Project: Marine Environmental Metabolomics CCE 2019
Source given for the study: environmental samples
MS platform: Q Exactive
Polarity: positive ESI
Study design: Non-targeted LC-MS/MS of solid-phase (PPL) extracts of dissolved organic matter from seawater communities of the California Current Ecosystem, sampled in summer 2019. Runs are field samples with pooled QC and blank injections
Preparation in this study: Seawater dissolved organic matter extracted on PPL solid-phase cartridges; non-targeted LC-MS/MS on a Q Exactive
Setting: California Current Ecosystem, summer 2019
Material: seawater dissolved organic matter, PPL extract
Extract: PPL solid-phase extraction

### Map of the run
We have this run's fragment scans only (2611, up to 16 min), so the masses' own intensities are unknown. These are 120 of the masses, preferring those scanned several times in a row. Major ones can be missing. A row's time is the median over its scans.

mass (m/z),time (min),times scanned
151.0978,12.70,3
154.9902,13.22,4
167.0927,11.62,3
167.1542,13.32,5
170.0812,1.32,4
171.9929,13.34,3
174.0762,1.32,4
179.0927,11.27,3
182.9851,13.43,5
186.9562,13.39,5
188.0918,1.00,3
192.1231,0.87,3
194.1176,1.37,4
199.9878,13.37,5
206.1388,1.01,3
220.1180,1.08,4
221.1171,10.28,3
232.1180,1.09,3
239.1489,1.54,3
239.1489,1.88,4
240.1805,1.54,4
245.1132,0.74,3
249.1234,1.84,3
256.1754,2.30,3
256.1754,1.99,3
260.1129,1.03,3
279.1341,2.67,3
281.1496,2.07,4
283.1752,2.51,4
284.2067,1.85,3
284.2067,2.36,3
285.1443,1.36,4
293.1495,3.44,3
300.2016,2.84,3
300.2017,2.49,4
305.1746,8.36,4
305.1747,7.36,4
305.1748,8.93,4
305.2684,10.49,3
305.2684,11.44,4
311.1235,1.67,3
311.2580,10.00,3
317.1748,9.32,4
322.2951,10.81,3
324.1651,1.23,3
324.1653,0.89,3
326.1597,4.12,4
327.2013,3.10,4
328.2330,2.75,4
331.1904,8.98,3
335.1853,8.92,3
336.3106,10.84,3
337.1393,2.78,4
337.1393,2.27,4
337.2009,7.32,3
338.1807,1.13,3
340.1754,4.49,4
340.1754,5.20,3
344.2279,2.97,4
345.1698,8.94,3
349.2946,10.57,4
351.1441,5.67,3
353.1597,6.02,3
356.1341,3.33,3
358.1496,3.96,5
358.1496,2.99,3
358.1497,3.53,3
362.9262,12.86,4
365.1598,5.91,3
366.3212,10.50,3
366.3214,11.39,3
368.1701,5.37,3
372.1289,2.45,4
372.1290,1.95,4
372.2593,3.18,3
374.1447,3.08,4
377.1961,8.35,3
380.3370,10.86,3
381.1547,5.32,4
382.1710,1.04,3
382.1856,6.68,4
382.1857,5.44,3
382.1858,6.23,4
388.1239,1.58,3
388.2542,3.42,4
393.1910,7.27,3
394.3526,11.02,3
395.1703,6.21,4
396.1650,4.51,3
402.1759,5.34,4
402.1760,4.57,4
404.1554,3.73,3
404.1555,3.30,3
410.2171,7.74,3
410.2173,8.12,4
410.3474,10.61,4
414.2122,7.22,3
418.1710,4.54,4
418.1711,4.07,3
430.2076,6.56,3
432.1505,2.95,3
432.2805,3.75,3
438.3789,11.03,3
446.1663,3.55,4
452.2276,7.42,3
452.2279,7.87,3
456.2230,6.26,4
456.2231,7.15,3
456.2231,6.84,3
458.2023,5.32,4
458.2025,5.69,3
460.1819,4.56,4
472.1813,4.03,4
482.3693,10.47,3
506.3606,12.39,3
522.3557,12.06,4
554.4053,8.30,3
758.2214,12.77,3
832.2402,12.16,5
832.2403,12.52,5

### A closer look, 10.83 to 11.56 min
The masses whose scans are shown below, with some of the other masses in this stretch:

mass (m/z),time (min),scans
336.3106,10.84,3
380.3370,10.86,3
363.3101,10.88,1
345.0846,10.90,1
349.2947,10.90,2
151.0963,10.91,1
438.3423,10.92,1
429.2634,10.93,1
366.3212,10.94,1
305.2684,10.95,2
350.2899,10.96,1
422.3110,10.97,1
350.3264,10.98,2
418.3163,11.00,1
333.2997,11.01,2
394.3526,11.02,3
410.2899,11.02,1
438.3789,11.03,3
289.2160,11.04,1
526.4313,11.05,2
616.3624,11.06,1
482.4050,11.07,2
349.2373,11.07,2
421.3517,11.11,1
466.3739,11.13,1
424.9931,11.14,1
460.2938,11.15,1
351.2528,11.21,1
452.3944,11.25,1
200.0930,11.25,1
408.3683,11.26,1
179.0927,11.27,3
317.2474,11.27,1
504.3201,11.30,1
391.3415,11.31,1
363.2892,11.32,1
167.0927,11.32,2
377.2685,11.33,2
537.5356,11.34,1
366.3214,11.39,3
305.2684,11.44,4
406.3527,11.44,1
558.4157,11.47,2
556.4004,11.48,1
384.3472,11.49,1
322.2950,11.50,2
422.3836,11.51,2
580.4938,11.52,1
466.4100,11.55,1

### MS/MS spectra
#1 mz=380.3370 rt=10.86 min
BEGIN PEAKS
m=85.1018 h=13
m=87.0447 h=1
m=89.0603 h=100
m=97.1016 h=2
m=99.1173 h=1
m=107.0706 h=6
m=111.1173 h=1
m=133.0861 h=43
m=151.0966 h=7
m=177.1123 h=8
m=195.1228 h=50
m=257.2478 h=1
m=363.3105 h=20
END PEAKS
[M+NH4]+ of C20H42O5; probably 3,6,9,12-Tetraoxatetracosan-1-ol, CCCCCCCCCCCCOCCOCCOCCOCCO or a near isomer. Likely class: Organooxygen compounds.
Fragment ions: m/z 85.1018 C6H13+; m/z 107.0706 C4H11O3+; m/z 151.0966 C6H15O4+; m/z 195.1228 C8H19O5+

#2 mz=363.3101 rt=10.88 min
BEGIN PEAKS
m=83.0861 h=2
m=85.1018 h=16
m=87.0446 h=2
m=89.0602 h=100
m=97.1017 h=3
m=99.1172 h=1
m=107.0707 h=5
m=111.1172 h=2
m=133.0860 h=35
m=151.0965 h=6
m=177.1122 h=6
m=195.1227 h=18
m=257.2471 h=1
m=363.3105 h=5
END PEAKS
Elutes with scan 1, and the two masses fit one molecule, C20H42O5, as [M+NH4]+ there and [M+H]+ here. Tentatively 3,6,9,12-Tetraoxatetracosan-1-ol, CCCCCCCCCCCCOCCOCCOCCOCCO or a related isomer (C20H42O5, [M+H]+).
Fragment ions: m/z 85.1018 C6H13+; m/z 107.0707 C4H11O3+; m/z 151.0965 C6H15O4+; m/z 195.1227 C8H19O5+; m/z 363.3105 C20H43O5+ precursor
Structure candidates for C20H42O5 [M+H]+, most likely first: 3,6,9,12-Tetraoxatetracosan-1-ol, CCCCCCCCCCCCOCCOCCOCCOCCO 0.30; 2-[2-[2-[2-(3-methylundecoxy)ethoxy]ethoxy]ethoxy]ethanol, CCCCCCCCC(C)CCOCCOCCOCCOCCO 0.03; none of these 0.67

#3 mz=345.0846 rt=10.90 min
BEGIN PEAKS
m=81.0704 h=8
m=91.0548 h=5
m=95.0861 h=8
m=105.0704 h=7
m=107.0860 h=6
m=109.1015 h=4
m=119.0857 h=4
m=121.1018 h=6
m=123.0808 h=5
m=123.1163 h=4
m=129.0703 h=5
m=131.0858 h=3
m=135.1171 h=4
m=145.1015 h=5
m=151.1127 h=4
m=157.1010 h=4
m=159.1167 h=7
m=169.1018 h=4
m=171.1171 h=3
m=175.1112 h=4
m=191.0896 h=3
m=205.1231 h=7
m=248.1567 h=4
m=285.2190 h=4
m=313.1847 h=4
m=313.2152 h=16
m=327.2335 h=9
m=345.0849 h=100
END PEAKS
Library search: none. No confident formula. Small ions: 151.1127 C10H15O+, 135.1171 C10H15+, 131.0858 C10H11+, 129.0703 C10H9+, 123.0808 C8H11O+, 121.1018 C9H13+, 119.0857 C9H11+, 109.1015 C8H13+, 107.0860 C8H11+, 105.0704 C8H9+, 95.0861 C7H11+, 91.0548 C7H7+, 81.0704 C6H9+. Often a marker: 91.0548 (benzyl or tropylium); isomers are possible.

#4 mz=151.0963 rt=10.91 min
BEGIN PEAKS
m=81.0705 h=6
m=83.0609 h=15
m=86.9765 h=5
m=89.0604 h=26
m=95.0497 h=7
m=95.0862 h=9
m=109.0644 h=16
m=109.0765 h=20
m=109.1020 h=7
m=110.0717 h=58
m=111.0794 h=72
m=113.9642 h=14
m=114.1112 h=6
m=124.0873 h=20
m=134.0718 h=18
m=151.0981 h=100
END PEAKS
Composition C6H15O4+; not identified further. A better scan would help confirm this.

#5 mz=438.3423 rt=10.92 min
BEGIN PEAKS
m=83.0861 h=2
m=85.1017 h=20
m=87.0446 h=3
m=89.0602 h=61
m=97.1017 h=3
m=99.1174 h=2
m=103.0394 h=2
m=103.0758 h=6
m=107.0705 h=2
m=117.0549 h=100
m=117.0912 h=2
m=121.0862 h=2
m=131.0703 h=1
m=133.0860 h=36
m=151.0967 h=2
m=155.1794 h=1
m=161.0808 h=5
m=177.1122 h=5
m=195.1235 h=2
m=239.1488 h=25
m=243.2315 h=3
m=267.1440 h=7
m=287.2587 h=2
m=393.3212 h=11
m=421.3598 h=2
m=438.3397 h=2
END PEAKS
Ion C22H48NO7+, likely [M+NH4]+ of C22H44O7; structure open.
Fragment ions: m/z 85.1017 C6H13+; m/z 89.0602 C4H9O2+; m/z 103.0758 C5H11O2+; m/z 117.0549 C5H9O3+; m/z 133.0860 C6H13O3+; m/z 161.0808 C7H13O4+; m/z 177.1122 C8H17O4+; m/z 239.1488 C10H23O6+; m/z 267.1440 C11H23O7+; m/z 438.3397 C22H48NO7+ precursor
Structure candidates for C22H44O7 [M+NH4]+, most likely first: CCCCCCCCCCCOCCOCCOCCOCCOCC(=O)OC (in silico) 0.17; none of these 0.83

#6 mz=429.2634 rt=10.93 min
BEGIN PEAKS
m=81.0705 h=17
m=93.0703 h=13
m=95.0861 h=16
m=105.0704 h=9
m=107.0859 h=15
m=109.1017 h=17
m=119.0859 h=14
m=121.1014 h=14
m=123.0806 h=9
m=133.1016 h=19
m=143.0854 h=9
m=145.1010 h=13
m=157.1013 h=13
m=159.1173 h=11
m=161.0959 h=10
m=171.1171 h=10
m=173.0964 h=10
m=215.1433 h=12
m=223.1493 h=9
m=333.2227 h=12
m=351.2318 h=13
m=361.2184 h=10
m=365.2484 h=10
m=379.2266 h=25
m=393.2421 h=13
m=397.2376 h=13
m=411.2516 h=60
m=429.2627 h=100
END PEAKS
Composition C26H37O5+; not identified further.
Fragment ions: m/z 81.0705 C6H9+; m/z 93.0703 C7H9+; m/z 95.0861 C7H11+; m/z 105.0704 C8H9+; m/z 107.0859 C8H11+; m/z 109.1017 C8H13+; m/z 119.0859 C9H11+; m/z 121.1014 C9H13+; m/z 123.0806 C8H11O+; m/z 133.1016 C10H13+; m/z 143.0854 C11H11+; m/z 145.1010 C11H13+; m/z 157.1013 C12H13+; m/z 159.1173 C12H15+; m/z 161.0959 C11H13O+; m/z 171.1171 C13H15+; m/z 173.0964 C12H13O+; m/z 215.1433 C15H19O+; m/z 223.1493 C17H19+; m/z 333.2227 C24H29O+; m/z 361.2184 C25H29O2+; m/z 365.2484 C25H33O2+ loss of CH2O2 + H2O; m/z 397.2376 C25H33O4+ loss of CH4O; m/z 429.2627 C26H37O5+ precursor

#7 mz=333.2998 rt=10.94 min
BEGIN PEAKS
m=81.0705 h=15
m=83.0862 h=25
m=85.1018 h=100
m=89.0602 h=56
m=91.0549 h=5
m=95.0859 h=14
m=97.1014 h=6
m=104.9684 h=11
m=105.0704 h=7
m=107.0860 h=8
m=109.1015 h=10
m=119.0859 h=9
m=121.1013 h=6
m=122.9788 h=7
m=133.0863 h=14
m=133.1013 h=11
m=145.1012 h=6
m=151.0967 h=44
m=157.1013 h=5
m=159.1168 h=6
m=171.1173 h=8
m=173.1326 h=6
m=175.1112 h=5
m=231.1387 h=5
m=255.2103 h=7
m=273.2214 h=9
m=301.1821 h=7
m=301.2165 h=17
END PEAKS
Tentatively 2-[2-(2-tridecoxyethoxy)ethoxy]ethanol, CCCCCCCCCCCCCOCCOCCOCCO or a related isomer (C19H40O4, [M+H]+). Likely class: Organooxygen compounds.
Fragment ions: m/z 81.0705 C6H9+; m/z 83.0862 C6H11+; m/z 85.1018 C6H13+; m/z 91.0549 C7H7+; m/z 95.0859 C7H11+; m/z 97.1014 C7H13+; m/z 105.0704 C8H9+; m/z 107.0860 C8H11+; m/z 109.1015 C8H13+; m/z 119.0859 C9H11+; m/z 121.1013 C9H13+; m/z 133.1013 C10H13+; m/z 151.0967 C6H15O4+
Structure candidates for C19H40O4 [M+H]+, most likely first: 2-[2-(2-tridecoxyethoxy)ethoxy]ethanol, CCCCCCCCCCCCCOCCOCCOCCO 0.17; none of these 0.83

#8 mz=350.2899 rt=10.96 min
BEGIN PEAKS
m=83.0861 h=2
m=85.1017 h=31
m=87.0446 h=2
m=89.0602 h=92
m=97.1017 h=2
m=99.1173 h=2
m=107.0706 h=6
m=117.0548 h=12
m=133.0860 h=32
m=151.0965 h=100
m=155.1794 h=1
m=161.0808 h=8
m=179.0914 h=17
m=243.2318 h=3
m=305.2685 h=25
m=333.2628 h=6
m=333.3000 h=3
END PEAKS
Ion C18H40NO5+, likely [M+NH4]+ of C18H36O5; structure open.
Fragment ions: m/z 85.1017 C6H13+; m/z 107.0706 C4H11O3+; m/z 117.0548 C5H9O3+; m/z 151.0965 C6H15O4+; m/z 161.0808 C7H13O4+; m/z 179.0914 C7H15O5+
Structure candidates for C18H36O5 [M+NH4]+, most likely first: CCCCCCCCCCCOCCOCCOCCOC=O (in silico) 0.15; none of these 0.85

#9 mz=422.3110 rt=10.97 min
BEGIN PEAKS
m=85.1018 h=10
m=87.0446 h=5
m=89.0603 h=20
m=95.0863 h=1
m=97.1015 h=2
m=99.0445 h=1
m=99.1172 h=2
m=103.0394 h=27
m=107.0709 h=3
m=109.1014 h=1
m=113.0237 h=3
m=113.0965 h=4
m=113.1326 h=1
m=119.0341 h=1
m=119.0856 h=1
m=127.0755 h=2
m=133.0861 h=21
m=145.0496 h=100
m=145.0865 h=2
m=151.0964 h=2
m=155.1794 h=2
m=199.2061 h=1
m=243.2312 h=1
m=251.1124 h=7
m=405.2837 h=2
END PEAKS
Best ion formula, uncertain: C21H44NO7+. Another ion of the same compound would help confirm this.
Fragment ions: m/z 85.1018 C6H13+; m/z 87.0446 C4H7O2+; m/z 89.0603 C4H9O2+; m/z 103.0394 C4H7O3+; m/z 133.0861 C6H13O3+; m/z 145.0496 C6H9O4+

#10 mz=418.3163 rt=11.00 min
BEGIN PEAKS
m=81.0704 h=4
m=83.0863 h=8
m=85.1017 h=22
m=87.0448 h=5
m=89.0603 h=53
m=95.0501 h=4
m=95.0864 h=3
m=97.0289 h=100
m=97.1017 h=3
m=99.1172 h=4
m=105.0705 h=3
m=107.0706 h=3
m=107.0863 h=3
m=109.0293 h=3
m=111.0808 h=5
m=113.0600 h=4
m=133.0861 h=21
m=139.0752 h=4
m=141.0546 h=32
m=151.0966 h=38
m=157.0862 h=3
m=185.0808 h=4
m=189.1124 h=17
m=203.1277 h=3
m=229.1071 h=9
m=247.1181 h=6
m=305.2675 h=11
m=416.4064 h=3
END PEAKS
Ion C22H44NO6+, likely [M+NH4]+ of C22H40O6; structure open.
Fragment ions: m/z 83.0863 C6H11+; m/z 85.1017 C6H13+; m/z 87.0448 C4H7O2+; m/z 97.0289 C5H5O2+; m/z 99.1172 C7H15+; m/z 111.0808 C7H11O+; m/z 141.0546 C7H9O3+; m/z 151.0966 C6H15O4+; m/z 185.0808 C9H13O4+; m/z 189.1124 C9H17O4+; m/z 229.1071 C11H17O5+; m/z 247.1181 C11H19O6+

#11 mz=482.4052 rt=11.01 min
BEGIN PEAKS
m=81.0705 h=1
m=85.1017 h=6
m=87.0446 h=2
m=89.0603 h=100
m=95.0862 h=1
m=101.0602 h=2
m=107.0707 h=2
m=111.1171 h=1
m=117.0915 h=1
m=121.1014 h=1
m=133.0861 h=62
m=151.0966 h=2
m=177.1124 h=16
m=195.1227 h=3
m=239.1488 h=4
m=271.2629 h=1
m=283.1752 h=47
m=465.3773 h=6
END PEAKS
Ion C25H56NO7+, likely [M+NH4]+ of C25H52O7; structure open.
Fragment ions: m/z 85.1017 C6H13+; m/z 283.1752 C12H27O7+
Structure candidates for C25H52O7 [M+NH4]+, most likely first: CCCCCCCCCCCCCOCCOCCOCCOCCOCCOCCO 0.27; CCCCCCCCCCCC(C)OCCOCCOCCOCCOCCOCCO (in silico) 0.08; none of these 0.65

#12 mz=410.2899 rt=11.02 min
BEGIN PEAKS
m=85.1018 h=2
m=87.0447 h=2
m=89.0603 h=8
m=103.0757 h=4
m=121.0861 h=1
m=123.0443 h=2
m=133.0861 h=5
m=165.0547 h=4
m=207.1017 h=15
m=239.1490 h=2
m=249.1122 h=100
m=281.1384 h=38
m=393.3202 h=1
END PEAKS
Best ion formula, uncertain: C23H40NO5+. A better scan would help confirm this. Much of the strong signal is not assigned to this ion.

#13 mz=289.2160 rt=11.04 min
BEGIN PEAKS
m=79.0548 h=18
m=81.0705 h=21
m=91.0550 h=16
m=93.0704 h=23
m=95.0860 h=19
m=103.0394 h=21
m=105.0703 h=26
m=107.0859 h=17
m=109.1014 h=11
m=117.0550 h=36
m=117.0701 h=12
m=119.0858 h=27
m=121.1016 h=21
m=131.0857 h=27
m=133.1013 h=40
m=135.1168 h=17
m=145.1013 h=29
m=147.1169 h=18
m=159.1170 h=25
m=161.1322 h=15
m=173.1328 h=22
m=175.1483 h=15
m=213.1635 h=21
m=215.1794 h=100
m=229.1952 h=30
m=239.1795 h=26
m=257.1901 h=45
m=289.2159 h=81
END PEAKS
Composition C19H29O2+; not identified further.
Fragment ions: m/z 79.0548 C6H7+; m/z 81.0705 C6H9+; m/z 91.0550 C7H7+; m/z 93.0704 C7H9+; m/z 95.0860 C7H11+; m/z 105.0703 C8H9+; m/z 107.0859 C8H11+; m/z 109.1014 C8H13+; m/z 117.0701 C9H9+; m/z 119.0858 C9H11+; m/z 121.1016 C9H13+; m/z 131.0857 C10H11+; m/z 133.1013 C10H13+; m/z 135.1168 C10H15+; m/z 145.1013 C11H13+; m/z 147.1169 C11H15+; m/z 159.1170 C12H15+; m/z 161.1322 C12H17+; m/z 173.1328 C13H17+; m/z 175.1483 C13H19+; m/z 215.1794 C16H23+ loss of C3H6O2; m/z 229.1952 C17H25+ loss of C2H4O2; m/z 239.1795 C18H23+; m/z 257.1901 C18H25O+ loss of CH4O; m/z 289.2159 C19H29O2+ precursor

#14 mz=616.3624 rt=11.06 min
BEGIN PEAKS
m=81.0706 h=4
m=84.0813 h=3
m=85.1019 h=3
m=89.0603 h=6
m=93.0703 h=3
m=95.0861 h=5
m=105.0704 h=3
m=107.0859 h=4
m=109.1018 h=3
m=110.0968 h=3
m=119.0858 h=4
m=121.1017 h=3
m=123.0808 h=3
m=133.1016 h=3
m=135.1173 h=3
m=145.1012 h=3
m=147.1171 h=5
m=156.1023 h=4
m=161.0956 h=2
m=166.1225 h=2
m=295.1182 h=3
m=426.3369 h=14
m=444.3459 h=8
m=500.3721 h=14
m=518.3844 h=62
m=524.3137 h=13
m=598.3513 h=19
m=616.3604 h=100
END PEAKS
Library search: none. Tentative formulas, best first: C31H55NO9P+ 0.27. Small ions: 156.1023 C8H14NO2+, 147.1171 C11H15+, 119.0858 C9H11+, 107.0859 C8H11+, 95.0861 C7H11+, 89.0603 C4H9O2+, 81.0706 C6H9+.

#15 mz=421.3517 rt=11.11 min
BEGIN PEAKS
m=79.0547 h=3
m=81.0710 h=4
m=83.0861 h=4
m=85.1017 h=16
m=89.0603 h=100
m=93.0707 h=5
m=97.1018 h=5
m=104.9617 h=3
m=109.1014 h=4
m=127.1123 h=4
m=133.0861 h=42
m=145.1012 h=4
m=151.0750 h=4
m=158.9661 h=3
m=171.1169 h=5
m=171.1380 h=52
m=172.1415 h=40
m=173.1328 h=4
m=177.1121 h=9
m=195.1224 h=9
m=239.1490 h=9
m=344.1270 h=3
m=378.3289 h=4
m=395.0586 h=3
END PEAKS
Ion C23H49O6+, likely [M+H]+ of C23H48O6; structure open.
Fragment ions: m/z 85.1017 C6H13+; m/z 93.0707 C7H9+; m/z 97.1018 C7H13+; m/z 109.1014 C8H13+; m/z 171.1169 C13H15+; m/z 171.1380 C10H19O2+; m/z 173.1328 C13H17+; m/z 195.1224 C8H19O5+; m/z 239.1490 C10H23O6+
Structure candidates for C23H48O6 [M+H]+, most likely first: 2-[2-[2-[2-(2-tridecoxyethoxy)ethoxy]ethoxy]ethoxy]ethanol, CCCCCCCCCCCCCOCCOCCOCCOCCOCCO 0.26; none of these 0.74

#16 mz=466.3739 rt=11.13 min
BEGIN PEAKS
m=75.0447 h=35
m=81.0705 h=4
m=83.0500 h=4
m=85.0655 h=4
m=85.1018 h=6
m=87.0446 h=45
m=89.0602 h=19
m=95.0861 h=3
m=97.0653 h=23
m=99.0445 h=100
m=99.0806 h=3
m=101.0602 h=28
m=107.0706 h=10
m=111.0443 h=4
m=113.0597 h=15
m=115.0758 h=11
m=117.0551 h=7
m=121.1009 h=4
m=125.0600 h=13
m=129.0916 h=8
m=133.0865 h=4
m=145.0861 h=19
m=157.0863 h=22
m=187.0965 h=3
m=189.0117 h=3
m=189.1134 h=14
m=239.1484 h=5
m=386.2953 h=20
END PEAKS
Ion C24H52NO7+, likely [M+NH4]+ of C24H48O7; structure open.
Fragment ions: m/z 75.0447 C3H7O2+; m/z 83.0500 C5H7O+; m/z 85.1018 C6H13+; m/z 87.0446 C4H7O2+; m/z 97.0653 C6H9O+; m/z 99.0445 C5H7O2+; m/z 101.0602 C5H9O2+; m/z 107.0706 C4H11O3+; m/z 111.0443 C6H7O2+; m/z 113.0597 C6H9O2+; m/z 115.0758 C6H11O2+; m/z 117.0551 C5H9O3+; m/z 121.1009 C9H13+; m/z 125.0600 C7H9O2+; m/z 129.0916 C7H13O2+; m/z 145.0861 C7H13O3+; m/z 157.0863 C8H13O3+; m/z 189.1134 C9H17O4+

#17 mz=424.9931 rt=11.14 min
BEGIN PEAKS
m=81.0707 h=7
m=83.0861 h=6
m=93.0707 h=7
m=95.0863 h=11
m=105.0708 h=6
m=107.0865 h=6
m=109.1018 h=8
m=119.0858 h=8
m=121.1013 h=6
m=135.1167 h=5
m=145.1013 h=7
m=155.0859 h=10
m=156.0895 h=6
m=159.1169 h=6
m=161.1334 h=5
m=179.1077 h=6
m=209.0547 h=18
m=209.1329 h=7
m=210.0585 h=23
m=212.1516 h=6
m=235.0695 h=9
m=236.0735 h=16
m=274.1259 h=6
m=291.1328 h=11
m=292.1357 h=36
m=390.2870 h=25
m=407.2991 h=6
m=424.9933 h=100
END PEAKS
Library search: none. No confident formula. Small ions: 161.1334 C12H17+, 155.0859 C12H11+, 145.1013 C11H13+, 121.1013 C9H13+, 119.0858 C9H11+, 109.1018 C8H13+, 95.0863 C7H11+, 83.0861 C6H11+.

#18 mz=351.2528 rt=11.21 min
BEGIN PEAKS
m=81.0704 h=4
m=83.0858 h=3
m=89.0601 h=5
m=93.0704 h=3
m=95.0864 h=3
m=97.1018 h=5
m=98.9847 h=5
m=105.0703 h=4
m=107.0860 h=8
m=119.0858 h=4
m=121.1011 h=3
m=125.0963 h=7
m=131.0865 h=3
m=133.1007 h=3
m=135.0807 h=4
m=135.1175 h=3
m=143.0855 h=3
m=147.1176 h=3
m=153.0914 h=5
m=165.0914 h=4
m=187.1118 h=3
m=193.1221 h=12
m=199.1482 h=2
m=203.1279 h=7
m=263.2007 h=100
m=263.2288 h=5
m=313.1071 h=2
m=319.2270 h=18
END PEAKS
Ion C21H35O4+, likely [M+H]+ of C21H34O4; structure open.
Fragment ions: m/z 81.0704 C6H9+; m/z 97.1018 C7H13+; m/z 105.0703 C8H9+; m/z 107.0860 C8H11+; m/z 125.0963 C8H13O+; m/z 135.0807 C9H11O+; m/z 153.0914 C9H13O2+; m/z 165.0914 C10H13O2+; m/z 193.1221 C12H17O2+; m/z 203.1279 C10H19O4+; m/z 263.2007 C17H27O2+ loss of C4H8O2; m/z 319.2270 C20H31O3+ loss of CH4O

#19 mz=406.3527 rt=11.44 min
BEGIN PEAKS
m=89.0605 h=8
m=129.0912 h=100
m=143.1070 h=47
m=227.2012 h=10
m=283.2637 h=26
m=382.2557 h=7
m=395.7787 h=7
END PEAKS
Best ion formula, uncertain: C22H48NO5+.
Fragment ions: m/z 129.0912 C7H13O2+; m/z 143.1070 C8H15O2+
Structure candidates for C22H44O5 [M+NH4]+, most likely first: 2-[2-(2-decoxyethoxy)ethoxy]ethyl hexanoate, CCCCCCCCCCOCCOCCOCCOC(=O)CCCCC 0.11; none of these 0.89

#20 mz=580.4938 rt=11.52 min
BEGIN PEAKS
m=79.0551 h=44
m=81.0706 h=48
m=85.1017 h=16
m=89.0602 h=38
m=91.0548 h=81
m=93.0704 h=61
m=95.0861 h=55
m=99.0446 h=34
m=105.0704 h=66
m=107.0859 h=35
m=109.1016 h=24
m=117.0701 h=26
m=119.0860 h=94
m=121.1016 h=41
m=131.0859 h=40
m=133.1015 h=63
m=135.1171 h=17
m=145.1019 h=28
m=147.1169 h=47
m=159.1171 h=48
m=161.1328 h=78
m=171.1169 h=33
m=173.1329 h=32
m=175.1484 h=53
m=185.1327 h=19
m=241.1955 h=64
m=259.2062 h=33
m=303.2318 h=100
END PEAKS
Ion C35H66NO5+, likely [M+NH4]+ of C35H62O5; structure open.
Fragment ions: m/z 79.0551 C6H7+; m/z 81.0706 C6H9+; m/z 85.1017 C6H13+; m/z 91.0548 C7H7+; m/z 93.0704 C7H9+; m/z 95.0861 C7H11+; m/z 99.0446 C5H7O2+; m/z 105.0704 C8H9+; m/z 107.0859 C8H11+; m/z 109.1016 C8H13+; m/z 117.0701 C9H9+; m/z 119.0860 C9H11+; m/z 121.1016 C9H13+; m/z 131.0859 C10H11+; m/z 133.1015 C10H13+; m/z 135.1171 C10H15+; m/z 145.1019 C11H13+; m/z 147.1169 C11H15+; m/z 159.1171 C12H15+; m/z 161.1328 C12H17+; m/z 171.1169 C13H15+; m/z 173.1329 C13H17+; m/z 175.1484 C13H19+; m/z 185.1327 C14H17+; m/z 241.1955 C18H25+; m/z 259.2062 C18H27O+
Structure candidates for C35H62O5 [M+NH4]+, most likely first: CCC=CCC=CCC=CCC=CCCCCC(=O)OCCOCCOCCOCCCCCCCCCCC (in silico) 0.16; none of these 0.84

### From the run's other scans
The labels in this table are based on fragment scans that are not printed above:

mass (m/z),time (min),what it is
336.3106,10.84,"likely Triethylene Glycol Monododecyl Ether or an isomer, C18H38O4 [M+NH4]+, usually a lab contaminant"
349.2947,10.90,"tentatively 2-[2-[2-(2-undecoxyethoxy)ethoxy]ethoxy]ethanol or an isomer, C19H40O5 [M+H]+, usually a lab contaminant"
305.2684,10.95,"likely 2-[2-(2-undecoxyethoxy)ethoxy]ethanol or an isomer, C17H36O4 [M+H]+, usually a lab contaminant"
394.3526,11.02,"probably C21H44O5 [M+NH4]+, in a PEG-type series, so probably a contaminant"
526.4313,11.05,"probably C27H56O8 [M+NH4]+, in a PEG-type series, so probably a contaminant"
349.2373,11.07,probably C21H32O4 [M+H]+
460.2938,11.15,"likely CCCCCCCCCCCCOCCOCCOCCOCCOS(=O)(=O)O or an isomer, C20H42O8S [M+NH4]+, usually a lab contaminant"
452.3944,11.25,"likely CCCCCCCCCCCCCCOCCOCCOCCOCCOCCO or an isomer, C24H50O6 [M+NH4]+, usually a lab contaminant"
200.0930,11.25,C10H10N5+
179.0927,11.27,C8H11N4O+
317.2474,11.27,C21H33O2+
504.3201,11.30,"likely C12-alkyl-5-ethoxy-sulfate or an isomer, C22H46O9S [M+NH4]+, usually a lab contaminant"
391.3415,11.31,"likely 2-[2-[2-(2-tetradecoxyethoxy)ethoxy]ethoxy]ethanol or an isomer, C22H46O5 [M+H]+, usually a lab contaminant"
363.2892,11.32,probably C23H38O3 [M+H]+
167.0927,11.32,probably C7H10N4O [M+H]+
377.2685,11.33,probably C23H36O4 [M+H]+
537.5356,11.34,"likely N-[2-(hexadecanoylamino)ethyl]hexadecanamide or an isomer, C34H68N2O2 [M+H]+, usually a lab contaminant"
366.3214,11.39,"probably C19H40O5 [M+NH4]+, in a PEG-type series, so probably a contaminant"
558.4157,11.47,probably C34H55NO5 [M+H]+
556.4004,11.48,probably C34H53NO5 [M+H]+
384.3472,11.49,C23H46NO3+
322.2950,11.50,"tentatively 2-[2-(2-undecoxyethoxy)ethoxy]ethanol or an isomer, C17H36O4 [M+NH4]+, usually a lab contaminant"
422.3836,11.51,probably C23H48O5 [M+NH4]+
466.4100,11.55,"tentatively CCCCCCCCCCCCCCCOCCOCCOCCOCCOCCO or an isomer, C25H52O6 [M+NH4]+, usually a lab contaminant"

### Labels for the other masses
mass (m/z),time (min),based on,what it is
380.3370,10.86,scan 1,"likely 3,6,9,12-Tetraoxatetracosan-1-ol or an isomer, C20H42O5 [M+NH4]+, usually a lab contaminant"
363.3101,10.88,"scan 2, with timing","probably [M+H]+ of the molecule that gives 380.3370 (likely 3,6,9,12-Tetraoxatetracosan-1-ol or an isomer), usually a lab contaminant"
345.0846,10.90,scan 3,not assigned
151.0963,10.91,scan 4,probably C6H15O4+
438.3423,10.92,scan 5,probably C22H44O7 [M+NH4]+
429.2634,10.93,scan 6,C26H37O5+
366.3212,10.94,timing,"probably [M+NH4]+ of the molecule that gives 349.2947 (C19H40O5), usually a lab contaminant"
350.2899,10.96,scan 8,probably C18H36O5 [M+NH4]+
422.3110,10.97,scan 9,tentatively C21H44NO7+
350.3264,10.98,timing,"probably [M+NH4]+ of the molecule that gives 333.2997 (tentatively 2-[2-(2-tridecoxyethoxy)ethoxy]ethanol or an isomer), usually a lab contaminant"
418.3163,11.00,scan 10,probably C22H40O6 [M+NH4]+
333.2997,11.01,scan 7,"tentatively 2-[2-(2-tridecoxyethoxy)ethoxy]ethanol or an isomer, C19H40O4 [M+H]+, usually a lab contaminant"
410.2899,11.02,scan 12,tentatively C23H40NO5+ (the spectrum may be mixed)
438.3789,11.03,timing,probably [M+NH4]+ of the molecule that gives 421.3517 (C23H48O6)
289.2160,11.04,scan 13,C19H29O2+
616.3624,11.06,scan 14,not assigned
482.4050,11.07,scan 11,"probably C25H52O7 [M+NH4]+, in a PEG-type series, so probably a contaminant"
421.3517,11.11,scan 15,probably C23H48O6 [M+H]+
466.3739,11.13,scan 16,probably C24H48O7 [M+NH4]+
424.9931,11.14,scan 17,not assigned
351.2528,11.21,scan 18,probably C21H34O4 [M+H]+
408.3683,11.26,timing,"probably [M+NH4]+ of the molecule that gives 391.3415 (C22H46O5), usually a lab contaminant"
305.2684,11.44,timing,"probably [M+H]+ of the molecule that gives 322.2950 (tentatively 2-[2-(2-undecoxyethoxy)ethoxy]ethanol or an isomer), usually a lab contaminant"
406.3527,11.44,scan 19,tentatively C22H48NO5+
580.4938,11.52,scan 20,probably C35H62O5 [M+NH4]+

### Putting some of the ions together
- At 10.86 min, 2 masses probably come from one molecule, likely 3,6,9,12-Tetraoxatetracosan-1-ol or an isomer (C20H42O5), usually a lab contaminant: 380.3370 [M+NH4]+ and 363.3101 [M+H]+.
- At 10.90 min, 2 masses probably come from one molecule, tentatively 2-[2-[2-(2-undecoxyethoxy)ethoxy]ethoxy]ethanol or an isomer (C19H40O5), usually a lab contaminant: 349.2947 [M+H]+ and 366.3212 [M+NH4]+.
- At 11.01 min, 2 masses probably come from one molecule, tentatively 2-[2-(2-tridecoxyethoxy)ethoxy]ethanol or an isomer (C19H40O4), usually a lab contaminant: 333.2997 [M+H]+ and 350.3264 [M+NH4]+.
- At 11.11 min, 2 masses probably come from one molecule, C23H48O6: 421.3517 [M+H]+ and 438.3789 [M+NH4]+.
- At 11.31 min, 2 masses probably come from one molecule, likely 2-[2-[2-(2-tetradecoxyethoxy)ethoxy]ethoxy]ethanol or an isomer (C22H46O5), usually a lab contaminant: 391.3415 [M+H]+ and 408.3683 [M+NH4]+.
- At 11.50 min, 2 masses probably come from one molecule, tentatively 2-[2-(2-undecoxyethoxy)ethoxy]ethanol or an isomer (C17H36O4), usually a lab contaminant: 322.2950 [M+NH4]+ and 305.2684 [M+H]+.